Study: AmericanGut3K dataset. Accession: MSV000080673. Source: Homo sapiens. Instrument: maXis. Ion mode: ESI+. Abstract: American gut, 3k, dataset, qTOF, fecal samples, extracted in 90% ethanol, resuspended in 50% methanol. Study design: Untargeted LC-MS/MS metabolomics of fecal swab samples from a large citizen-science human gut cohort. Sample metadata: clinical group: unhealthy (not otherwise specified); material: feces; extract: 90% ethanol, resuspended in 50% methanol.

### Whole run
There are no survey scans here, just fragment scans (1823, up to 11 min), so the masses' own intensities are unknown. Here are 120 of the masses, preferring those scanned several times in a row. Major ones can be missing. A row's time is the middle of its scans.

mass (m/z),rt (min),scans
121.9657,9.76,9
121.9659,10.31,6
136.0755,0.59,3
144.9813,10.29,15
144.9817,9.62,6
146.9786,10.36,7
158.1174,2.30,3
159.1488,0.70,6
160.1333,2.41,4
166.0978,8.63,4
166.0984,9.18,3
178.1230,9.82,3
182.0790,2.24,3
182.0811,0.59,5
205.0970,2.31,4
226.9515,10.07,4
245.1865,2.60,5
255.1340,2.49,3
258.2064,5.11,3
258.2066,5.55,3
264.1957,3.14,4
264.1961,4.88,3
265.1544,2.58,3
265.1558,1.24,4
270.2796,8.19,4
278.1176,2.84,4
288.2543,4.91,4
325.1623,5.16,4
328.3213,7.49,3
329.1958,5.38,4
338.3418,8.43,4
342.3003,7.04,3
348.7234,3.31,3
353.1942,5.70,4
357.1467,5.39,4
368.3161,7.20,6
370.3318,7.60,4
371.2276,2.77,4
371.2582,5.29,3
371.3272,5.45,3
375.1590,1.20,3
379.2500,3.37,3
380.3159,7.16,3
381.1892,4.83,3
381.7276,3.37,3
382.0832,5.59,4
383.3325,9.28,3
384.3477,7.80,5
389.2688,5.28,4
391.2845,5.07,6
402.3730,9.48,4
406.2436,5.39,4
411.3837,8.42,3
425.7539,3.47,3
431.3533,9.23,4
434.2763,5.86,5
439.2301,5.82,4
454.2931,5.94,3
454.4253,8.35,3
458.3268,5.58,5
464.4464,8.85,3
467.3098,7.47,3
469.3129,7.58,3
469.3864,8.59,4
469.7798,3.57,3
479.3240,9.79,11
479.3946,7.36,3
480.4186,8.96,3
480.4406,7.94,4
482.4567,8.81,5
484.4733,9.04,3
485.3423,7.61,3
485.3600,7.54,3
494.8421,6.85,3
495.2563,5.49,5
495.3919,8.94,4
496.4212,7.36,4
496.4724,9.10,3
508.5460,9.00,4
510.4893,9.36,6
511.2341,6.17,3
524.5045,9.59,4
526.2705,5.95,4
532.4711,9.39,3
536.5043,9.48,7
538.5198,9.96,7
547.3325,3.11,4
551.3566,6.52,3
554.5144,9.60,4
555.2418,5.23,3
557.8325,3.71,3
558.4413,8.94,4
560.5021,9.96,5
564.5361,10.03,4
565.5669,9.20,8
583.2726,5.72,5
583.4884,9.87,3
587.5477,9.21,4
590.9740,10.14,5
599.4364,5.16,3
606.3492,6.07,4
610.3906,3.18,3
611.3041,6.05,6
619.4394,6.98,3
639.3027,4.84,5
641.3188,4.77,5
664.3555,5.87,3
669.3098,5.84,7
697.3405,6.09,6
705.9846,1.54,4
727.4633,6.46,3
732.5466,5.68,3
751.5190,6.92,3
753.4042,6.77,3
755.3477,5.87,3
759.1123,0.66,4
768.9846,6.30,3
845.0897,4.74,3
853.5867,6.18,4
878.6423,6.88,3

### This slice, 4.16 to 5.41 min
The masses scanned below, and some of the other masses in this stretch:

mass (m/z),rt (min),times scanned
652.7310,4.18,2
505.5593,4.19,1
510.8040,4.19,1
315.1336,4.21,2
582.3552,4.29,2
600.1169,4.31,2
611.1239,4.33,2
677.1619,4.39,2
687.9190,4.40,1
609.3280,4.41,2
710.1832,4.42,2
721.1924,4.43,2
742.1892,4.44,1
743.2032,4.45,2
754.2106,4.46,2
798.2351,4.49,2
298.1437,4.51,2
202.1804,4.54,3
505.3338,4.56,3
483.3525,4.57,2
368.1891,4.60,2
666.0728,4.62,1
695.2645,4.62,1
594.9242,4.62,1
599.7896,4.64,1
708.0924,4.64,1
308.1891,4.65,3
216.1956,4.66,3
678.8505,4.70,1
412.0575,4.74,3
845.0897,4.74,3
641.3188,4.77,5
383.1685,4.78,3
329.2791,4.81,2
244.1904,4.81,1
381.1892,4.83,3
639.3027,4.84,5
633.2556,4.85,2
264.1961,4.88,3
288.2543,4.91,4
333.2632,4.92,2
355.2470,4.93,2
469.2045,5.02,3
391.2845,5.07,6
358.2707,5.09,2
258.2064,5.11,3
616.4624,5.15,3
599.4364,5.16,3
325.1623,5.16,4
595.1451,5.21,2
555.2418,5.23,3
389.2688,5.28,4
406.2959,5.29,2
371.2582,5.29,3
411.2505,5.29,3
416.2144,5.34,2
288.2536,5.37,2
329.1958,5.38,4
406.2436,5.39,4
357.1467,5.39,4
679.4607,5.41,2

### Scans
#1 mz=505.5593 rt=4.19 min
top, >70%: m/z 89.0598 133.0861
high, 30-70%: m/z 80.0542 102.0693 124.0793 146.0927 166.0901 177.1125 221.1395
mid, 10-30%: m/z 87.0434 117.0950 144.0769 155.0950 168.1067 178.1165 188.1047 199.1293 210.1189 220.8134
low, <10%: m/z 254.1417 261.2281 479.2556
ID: Small ions: 89.0598 C4H9O2+, 87.0434 C4H7O2+. Formula: undetermined. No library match.

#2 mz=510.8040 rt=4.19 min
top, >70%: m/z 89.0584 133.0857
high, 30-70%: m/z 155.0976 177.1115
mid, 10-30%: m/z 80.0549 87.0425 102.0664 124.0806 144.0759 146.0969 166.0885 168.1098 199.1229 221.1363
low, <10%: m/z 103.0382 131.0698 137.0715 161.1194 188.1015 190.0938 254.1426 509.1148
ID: Small ions: 146.0969 C10H12N+, 144.0759 C5H10N3O2+, 103.0382 C4H7O3+. Formula: undetermined. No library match.

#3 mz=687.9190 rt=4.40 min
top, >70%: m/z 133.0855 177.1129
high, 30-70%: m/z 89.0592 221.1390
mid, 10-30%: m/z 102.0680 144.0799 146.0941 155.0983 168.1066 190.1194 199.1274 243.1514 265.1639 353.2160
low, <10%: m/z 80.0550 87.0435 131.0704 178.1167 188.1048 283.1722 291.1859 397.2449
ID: Small ions: 144.0799 C10H10N+, 131.0704 C6H11O3+, 89.0592 C4H9O2+, 87.0435 C4H7O2+. Formula: undetermined. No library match.

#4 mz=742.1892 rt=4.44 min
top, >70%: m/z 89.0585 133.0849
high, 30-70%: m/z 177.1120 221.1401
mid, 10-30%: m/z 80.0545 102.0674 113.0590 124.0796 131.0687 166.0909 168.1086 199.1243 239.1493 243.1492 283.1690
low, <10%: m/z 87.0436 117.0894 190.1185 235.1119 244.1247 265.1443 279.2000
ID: Small ions: 87.0436 C4H7O2+. Formula: undetermined. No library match.

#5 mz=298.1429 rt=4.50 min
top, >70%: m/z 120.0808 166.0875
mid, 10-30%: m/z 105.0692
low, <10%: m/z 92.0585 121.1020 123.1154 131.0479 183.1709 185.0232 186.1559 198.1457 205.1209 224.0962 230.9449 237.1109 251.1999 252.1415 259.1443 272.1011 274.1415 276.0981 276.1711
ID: Tentatively 3-phenyl-2-(3-phenylpropanoylamino)propanoic acid, O=C(CCc1ccccc1)NC(Cc1ccccc1)C(=O)O (C18H19NO3, [M+H]+). (p = 0.51). Class: Carboxylic acids and derivatives.
Peak formulas, by exact mass: 205.1209 = C13H17O2+ (C5H3NO lost); 131.0479 = C9H7O+ (C9H13NO2 lost); 120.0808 = C8H10N+ (C10H10O3 lost); 105.0692 = C8H9+ (C10H11NO3 lost)
Ranked candidates for C18H19NO3 [M+H]+: 3-phenyl-2-(3-phenylpropanoylamino)propanoic acid, O=C(CCc1ccccc1)NC(Cc1ccccc1)C(=O)O, p=0.51; 2-[[2-(4-methylphenyl)acetyl]amino]-3-phenylpropanoic acid, Cc1ccc(CC(=O)NC(Cc2ccccc2)C(=O)O)cc1, p=0.12; other, p=0.37

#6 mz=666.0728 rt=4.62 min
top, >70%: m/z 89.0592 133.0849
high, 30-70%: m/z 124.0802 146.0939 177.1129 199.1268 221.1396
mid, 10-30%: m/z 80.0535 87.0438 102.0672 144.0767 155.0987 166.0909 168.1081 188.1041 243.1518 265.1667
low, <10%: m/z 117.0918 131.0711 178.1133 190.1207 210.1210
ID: Small ions: 89.0592 C4H9O2+, 87.0438 C4H7O2+. Formula: undetermined. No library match.

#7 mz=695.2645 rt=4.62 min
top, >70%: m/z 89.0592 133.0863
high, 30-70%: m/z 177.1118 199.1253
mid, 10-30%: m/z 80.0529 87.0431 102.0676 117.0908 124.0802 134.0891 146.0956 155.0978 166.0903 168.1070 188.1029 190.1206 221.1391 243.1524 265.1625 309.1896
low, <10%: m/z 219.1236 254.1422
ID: Small ions: 146.0956 C10H12N+, 117.0908 C6H13O2+, 89.0592 C4H9O2+, 87.0431 C4H7O2+. Formula: undetermined. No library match.

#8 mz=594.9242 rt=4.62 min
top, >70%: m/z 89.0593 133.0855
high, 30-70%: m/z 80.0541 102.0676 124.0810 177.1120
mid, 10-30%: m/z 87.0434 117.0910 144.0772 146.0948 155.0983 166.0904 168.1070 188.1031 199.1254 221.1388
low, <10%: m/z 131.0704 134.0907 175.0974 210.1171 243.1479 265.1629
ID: Small ions: 131.0704 C6H11O3+, 117.0910 C6H13O2+, 89.0593 C4H9O2+, 87.0434 C4H7O2+. Formula: undetermined. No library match.

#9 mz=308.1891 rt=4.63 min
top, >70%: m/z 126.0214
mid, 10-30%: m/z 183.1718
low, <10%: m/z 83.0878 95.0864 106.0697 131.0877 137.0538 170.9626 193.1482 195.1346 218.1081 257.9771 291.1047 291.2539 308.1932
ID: Likely formula C14H29NO4S ([M+H]+, ion C14H30NO4S+). (p = 0.98). Class: Fatty Acyls.
Peak formulas, by exact mass: 131.0877 = C7H15S+ (C7H15NO4 lost); 126.0214 = C2H8NO3S+ (C12H22O lost)

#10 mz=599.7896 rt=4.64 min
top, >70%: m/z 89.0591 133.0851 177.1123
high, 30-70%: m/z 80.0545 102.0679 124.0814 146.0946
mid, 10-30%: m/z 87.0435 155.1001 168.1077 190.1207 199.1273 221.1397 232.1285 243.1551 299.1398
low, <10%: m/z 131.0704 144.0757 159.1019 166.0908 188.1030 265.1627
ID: Small ions: 159.1019 C8H15O3+, 144.0757 C5H10N3O2+, 131.0704 C6H11O3+, 89.0591 C4H9O2+, 87.0435 C4H7O2+. Formula: undetermined. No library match.

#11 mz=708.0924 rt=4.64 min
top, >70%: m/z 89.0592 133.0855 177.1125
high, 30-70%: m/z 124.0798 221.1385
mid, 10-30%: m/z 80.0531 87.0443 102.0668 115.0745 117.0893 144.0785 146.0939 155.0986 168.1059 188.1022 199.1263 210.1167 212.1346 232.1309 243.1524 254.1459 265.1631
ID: Small ions: 89.0592 C4H9O2+, 87.0443 C4H7O2+. Formula: undetermined. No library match.

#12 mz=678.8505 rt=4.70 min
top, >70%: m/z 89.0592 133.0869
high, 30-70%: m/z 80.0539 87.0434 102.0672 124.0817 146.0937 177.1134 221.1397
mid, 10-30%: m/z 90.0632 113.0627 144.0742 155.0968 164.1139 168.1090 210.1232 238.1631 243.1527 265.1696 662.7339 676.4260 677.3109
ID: Small ions: 89.0592 C4H9O2+, 87.0434 C4H7O2+. Formula: undetermined. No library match.

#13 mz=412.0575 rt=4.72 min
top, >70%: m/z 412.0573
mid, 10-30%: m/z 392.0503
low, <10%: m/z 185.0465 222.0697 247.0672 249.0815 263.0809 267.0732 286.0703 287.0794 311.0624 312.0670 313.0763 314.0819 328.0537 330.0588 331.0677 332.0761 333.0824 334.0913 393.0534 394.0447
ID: Ion formula C17H13F3N3O4S+; adduct and structure open. (p = 1.00). Class: Azoles.
Peak formulas, by exact mass: 412.0573 = precursor; 394.0447 = C17H11F3N3O3S+ (H2O lost); 392.0503 = C17H12F2N3O4S+ (HF lost); 333.0824 = C17H12F3N2O2+ (HNO2S lost); 332.0761 = C17H11F3N2O2+•; 331.0677 = C17H10F3N2O2+ (H3NO2S lost); 330.0588 = C17H13FNO3S+ (F2N2O lost); 313.0763 = C17H11F2N2O2+ (H2FNO2S lost); 287.0794 = C16H10F3N2+ (CH3NO4S lost)

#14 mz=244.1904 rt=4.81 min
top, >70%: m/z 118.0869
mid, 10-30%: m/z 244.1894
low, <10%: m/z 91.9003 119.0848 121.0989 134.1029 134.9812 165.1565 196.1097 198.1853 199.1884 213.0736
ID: Likely formula C13H25NO3 ([M+H]+, ion C13H26NO3+). (p = 0.90). Class: Carboxylic acids and derivatives. A better scan would help confirm this.
Peak formulas, by exact mass: 244.1894 = precursor; 198.1853 = C12H24NO+ (CH2O2 lost); 119.0848 = C9H11+; 118.0869 = C5H12NO2+ (C8H14O lost)
Ranked candidates for C13H25NO3 [M+H]+: ethyl (2S)-4-methyl-2-(pentanoylamino)pentanoate, CCCCC(=O)NC(CC(C)C)C(=O)OCC, p=0.09; ethyl 4-methyl-2-(3-methylbutanoylamino)pentanoate, CCOC(=O)C(CC(C)C)NC(=O)CC(C)C, p=0.05; other, p=0.86

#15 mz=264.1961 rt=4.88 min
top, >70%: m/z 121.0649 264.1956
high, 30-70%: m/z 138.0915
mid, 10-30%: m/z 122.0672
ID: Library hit: CCCCCCCC(=O)NCCc1ccc(O)cc1; C16H25NO2; [M+H]+.
Peak formulas, by exact mass: 264.1956 = precursor; 138.0915 = C8H12NO+ (C8H14O lost); 121.0649 = C8H9O+ (C8H17NO lost)

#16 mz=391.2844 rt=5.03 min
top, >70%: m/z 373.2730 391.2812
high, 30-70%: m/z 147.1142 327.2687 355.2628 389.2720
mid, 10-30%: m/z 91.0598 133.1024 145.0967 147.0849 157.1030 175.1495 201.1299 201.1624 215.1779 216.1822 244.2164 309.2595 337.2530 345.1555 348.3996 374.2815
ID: Ion formula C24H39O4+; adduct and structure open. (p = 1.00). Class: Steroids and steroid derivatives.
Peak formulas, by exact mass: 391.2812 = precursor; 374.2815 = C24H38O3+•; 373.2730 = C24H37O3+ (H2O lost); 355.2628 = C24H35O2+ (2 H2O lost); 337.2530 = C24H33O+ (3 H2O lost); 327.2687 = C23H35O+ (CH2O2 + H2O lost); 215.1779 = C16H23+ (C8H16O4 lost); 201.1624 = C15H21+ (C9H18O4 lost)
Ranked candidates for C24H38O4 [M+H]+: 12-Ketolithocholic acid, CC(CCC(=O)O)C1CCC2C3CCC4CC(O)CCC4(C)C3CC(=O)C12C, p=0.10; 3beta-Hydroxy-11-oxo-5beta-cholan-24-oic Acid, CC(CCC(=O)O)C1CCC2C3CCC4CC(O)CCC4(C)C3C(=O)CC12C, p=0.08; 3a,7k-chenodeoxy-cholic-acid, CC(CCC(=O)O)C1CCC2C3C(=O)CC4CC(O)CCC4(C)C3CCC12C, p=0.04; other, p=0.78

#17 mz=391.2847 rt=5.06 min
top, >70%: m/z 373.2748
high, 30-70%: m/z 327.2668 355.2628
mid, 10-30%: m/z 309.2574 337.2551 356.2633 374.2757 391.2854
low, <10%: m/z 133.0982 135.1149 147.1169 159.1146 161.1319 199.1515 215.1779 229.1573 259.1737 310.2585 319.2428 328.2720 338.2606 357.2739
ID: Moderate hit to 12-Ketolithocholic acid, CC(CCC(=O)O)C1CCC2C3CCC4CC(O)CCC4(C)C3CC(=O)C12C; C24H38O4 as [M+H]+. The formula is firmer than the structure.
Peak formulas, by exact mass: 391.2854 = precursor; 373.2748 = C24H37O3+ (H2O lost); 355.2628 = C24H35O2+ (2 H2O lost); 327.2668 = C23H35O+ (CH2O2 + H2O lost); 319.2428 = C24H31+; 309.2574 = C23H33+; 229.1573 = C16H21O+ (C8H18O3 lost); 215.1779 = C16H23+ (C8H16O4 lost); 161.1319 = C12H17+

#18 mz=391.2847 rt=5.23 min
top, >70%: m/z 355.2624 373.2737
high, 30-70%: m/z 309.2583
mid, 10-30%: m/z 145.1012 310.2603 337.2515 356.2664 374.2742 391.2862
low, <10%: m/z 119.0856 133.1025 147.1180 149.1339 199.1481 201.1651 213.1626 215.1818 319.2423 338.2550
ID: 12-Ketolithocholic acid, C24H38O4, [M+H]+, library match (level 2). SMILES C12CCC3C(CC(=O)C4(C)C(C(C)CCC(=O)O)CCC34)C1(C)CCC(O)C2.
Peak formulas, by exact mass: 391.2862 = precursor; 373.2737 = C24H37O3+ (H2O lost); 355.2624 = C24H35O2+ (2 H2O lost); 337.2515 = C24H33O+ (3 H2O lost); 319.2423 = C24H31+; 309.2583 = C23H33+; 213.1626 = C16H21+ (C8H18O4 lost); 199.1481 = C15H19+ (C9H20O4 lost); 145.1012 = C11H13+

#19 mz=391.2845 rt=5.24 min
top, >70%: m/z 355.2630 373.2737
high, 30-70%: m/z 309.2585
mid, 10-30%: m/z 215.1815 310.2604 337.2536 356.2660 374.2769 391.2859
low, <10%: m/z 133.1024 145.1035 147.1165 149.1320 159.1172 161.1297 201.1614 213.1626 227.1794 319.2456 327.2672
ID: [M+H]+ of C24H38O4. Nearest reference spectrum 12-Ketolithocholic acid, CC(CCC(=O)O)C1CCC2C3CCC4CC(O)CCC4(C)C3CC(=O)C12C; the fit is partial, so an isomer is as likely.
Peak formulas, by exact mass: 391.2859 = precursor; 373.2737 = C24H37O3+ (H2O lost); 355.2630 = C24H35O2+ (2 H2O lost); 337.2536 = C24H33O+ (3 H2O lost); 327.2672 = C23H35O+ (CH2O2 + H2O lost); 309.2585 = C23H33+; 227.1794 = C17H23+ (C7H16O4 lost); 213.1626 = C16H21+ (C8H18O4 lost); 149.1320 = C11H17+

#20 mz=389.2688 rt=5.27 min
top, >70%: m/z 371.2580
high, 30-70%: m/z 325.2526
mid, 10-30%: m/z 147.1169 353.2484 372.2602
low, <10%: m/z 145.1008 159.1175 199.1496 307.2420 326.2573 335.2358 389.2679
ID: Ion formula C24H37O4+; adduct and structure open. (p = 1.00). Class: Steroids and steroid derivatives.
Peak formulas, by exact mass: 389.2679 = precursor; 371.2580 = C24H35O3+ (H2O lost); 353.2484 = C24H33O2+ (2 H2O lost); 335.2358 = C24H31O+ (3 H2O lost); 325.2526 = C23H33O+ (CH2O2 + H2O lost); 307.2420 = C23H31+; 159.1175 = C12H15+; 147.1169 = C11H15+; 145.1008 = C11H13+

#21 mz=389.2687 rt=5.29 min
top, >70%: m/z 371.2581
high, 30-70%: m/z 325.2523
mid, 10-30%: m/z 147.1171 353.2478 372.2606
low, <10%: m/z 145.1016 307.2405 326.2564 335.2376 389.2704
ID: Ion formula C24H37O4+; adduct and structure open. (p = 1.00).
Peak formulas, by exact mass: 389.2704 = precursor; 371.2581 = C24H35O3+ (H2O lost); 353.2478 = C24H33O2+ (2 H2O lost); 335.2376 = C24H31O+ (3 H2O lost); 325.2523 = C23H33O+ (CH2O2 + H2O lost); 307.2405 = C23H31+; 147.1171 = C11H15+; 145.1016 = C11H13+

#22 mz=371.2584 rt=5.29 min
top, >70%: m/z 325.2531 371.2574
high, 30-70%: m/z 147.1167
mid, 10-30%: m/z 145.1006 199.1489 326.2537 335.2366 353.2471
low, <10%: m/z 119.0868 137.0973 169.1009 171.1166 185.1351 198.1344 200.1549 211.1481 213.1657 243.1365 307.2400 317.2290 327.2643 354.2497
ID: Ion formula C24H35O3+; adduct and structure open. (p = 1.00).
Peak formulas, by exact mass: 371.2574 = precursor; 353.2471 = C24H33O2+ (H2O lost); 335.2366 = C24H31O+ (2 H2O lost); 325.2531 = C23H33O+ (CH2O2 lost); 307.2400 = C23H31+ (CH2O2 + H2O lost); 243.1365 = C16H19O2+ (C8H16O lost); 211.1481 = C16H19+ (C8H16O3 lost); 171.1166 = C13H15+; 169.1009 = C13H13+; 147.1167 = C11H15+; 145.1006 = C11H13+

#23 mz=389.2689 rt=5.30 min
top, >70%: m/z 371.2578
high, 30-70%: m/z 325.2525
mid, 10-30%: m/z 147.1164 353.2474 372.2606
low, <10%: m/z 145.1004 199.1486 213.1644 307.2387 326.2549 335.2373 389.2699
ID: Ion formula C24H37O4+; adduct and structure open. (p = 1.00).
Peak formulas, by exact mass: 389.2699 = precursor; 371.2578 = C24H35O3+ (H2O lost); 353.2474 = C24H33O2+ (2 H2O lost); 335.2373 = C24H31O+ (3 H2O lost); 325.2525 = C23H33O+ (CH2O2 + H2O lost); 213.1644 = C16H21+ (C8H16O4 lost); 199.1486 = C15H19+ (C9H18O4 lost); 147.1164 = C11H15+; 145.1004 = C11H13+

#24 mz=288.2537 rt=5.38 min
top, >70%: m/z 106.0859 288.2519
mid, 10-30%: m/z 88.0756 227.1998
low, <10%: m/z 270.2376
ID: [M+H]+ of C16H33NO3: Lauryl diethanolamide, CCCCCCCCCCCC(=O)N(CCO)CCO, or an isomer much like it. (p = 0.98).
Peak formulas, by exact mass: 288.2519 = precursor; 227.1998 = C14H27O2+ (C2H7NO lost); 106.0859 = C4H12NO2+ (C12H22O lost); 88.0756 = C4H10NO+
Ranked candidates for C16H33NO3 [M+H]+: Lauryl diethanolamide, CCCCCCCCCCCC(=O)N(CCO)CCO, p=0.16; other, p=0.84

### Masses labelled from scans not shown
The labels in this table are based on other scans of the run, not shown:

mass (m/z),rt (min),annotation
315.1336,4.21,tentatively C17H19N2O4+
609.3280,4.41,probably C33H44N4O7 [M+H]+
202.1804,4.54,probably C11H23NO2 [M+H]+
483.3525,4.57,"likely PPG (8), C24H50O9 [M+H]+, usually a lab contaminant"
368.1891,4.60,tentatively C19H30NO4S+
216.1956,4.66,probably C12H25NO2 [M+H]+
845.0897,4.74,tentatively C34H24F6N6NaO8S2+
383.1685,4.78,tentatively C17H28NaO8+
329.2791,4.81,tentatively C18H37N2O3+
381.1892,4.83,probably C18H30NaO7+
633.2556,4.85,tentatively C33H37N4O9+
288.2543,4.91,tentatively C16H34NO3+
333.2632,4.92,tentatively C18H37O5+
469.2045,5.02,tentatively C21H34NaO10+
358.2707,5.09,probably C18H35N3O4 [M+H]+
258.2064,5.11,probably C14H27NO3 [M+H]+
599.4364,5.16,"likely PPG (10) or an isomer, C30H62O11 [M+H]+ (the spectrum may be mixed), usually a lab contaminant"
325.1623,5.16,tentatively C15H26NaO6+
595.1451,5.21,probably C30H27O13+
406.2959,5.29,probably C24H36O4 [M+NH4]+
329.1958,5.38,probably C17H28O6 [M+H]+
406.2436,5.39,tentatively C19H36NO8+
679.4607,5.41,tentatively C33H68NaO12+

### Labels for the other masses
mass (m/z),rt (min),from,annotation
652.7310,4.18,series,"likely an ethoxylated polymer, in a series 44.026 Da apart in neutral mass"
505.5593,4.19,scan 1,unknown
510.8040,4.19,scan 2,unknown
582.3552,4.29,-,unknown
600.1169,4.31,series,"likely an ethoxylated polymer, in a series 44.026 Da apart in neutral mass"
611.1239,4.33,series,"likely an ethoxylated polymer, in a series 44.026 Da apart in neutral mass"
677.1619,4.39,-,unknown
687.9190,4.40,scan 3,unknown
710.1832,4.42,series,"likely an ethoxylated polymer, in a series 44.026 Da apart in neutral mass"
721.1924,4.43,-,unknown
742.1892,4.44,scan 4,unknown
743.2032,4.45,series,"likely an ethoxylated polymer, in a series 44.026 Da apart in neutral mass"
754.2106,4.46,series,"likely an ethoxylated polymer, in a series 44.026 Da apart in neutral mass"
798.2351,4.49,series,"likely an ethoxylated polymer, in a series 44.026 Da apart in neutral mass"
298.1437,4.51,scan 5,"tentatively 3-phenyl-2-(3-phenylpropanoylamino)propanoic acid, C18H19NO3 [M+H]+"
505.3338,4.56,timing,"probably [M+Na]+ of the molecule that gives 483.3525 (likely PPG (8)), usually a lab contaminant"
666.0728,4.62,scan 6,unknown
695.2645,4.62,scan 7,unknown
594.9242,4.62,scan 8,unknown
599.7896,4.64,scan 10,unknown
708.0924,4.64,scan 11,unknown
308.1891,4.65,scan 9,probably C14H29NO4S [M+H]+
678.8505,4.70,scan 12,unknown
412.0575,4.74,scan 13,C17H13F3N3O4S+
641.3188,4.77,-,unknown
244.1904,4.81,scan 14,probably C13H25NO3 [M+H]+
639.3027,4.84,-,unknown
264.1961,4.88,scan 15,"putatively CCCCCCCC(=O)NCCc1ccc(O)cc1, C16H25NO2 [M+H]+"
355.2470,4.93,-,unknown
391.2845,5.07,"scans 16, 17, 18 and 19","putatively 12-Ketolithocholic acid, C24H38O4 [M+H]+"
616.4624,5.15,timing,"probably [M+NH4]+ of the molecule that gives 599.4364 (likely PPG (10) or an isomer), usually a lab contaminant"
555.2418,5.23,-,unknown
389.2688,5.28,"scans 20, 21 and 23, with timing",probably [M+H]+ of the molecule that gives 406.2959 (C24H36O4)
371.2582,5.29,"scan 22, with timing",probably [M+H-H2O]+ of the molecule that gives 406.2959 (C24H36O4)
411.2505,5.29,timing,probably [M+Na]+ of the molecule that gives 406.2959 (C24H36O4)
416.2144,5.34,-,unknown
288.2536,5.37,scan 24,"Lauryl diethanolamide or an isomer, C16H33NO3 [M+H]+, usually a lab contaminant"
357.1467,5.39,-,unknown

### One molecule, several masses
- At 4.57 min, 2 masses probably come from one molecule, likely PPG (8) (C24H50O9), usually a lab contaminant: 483.3525 [M+H]+ and 505.3338 [M+Na]+.
- At 5.16 min, 2 masses probably come from one molecule, likely PPG (10) or an isomer (C30H62O11), usually a lab contaminant: 599.4364 [M+H]+ and 616.4624 [M+NH4]+.
- At 5.29 min, 4 masses probably come from one molecule, C24H36O4: 406.2959 [M+NH4]+, 389.2688 [M+H]+, 411.2505 [M+Na]+ and 371.2582 [M+H-H2O]+.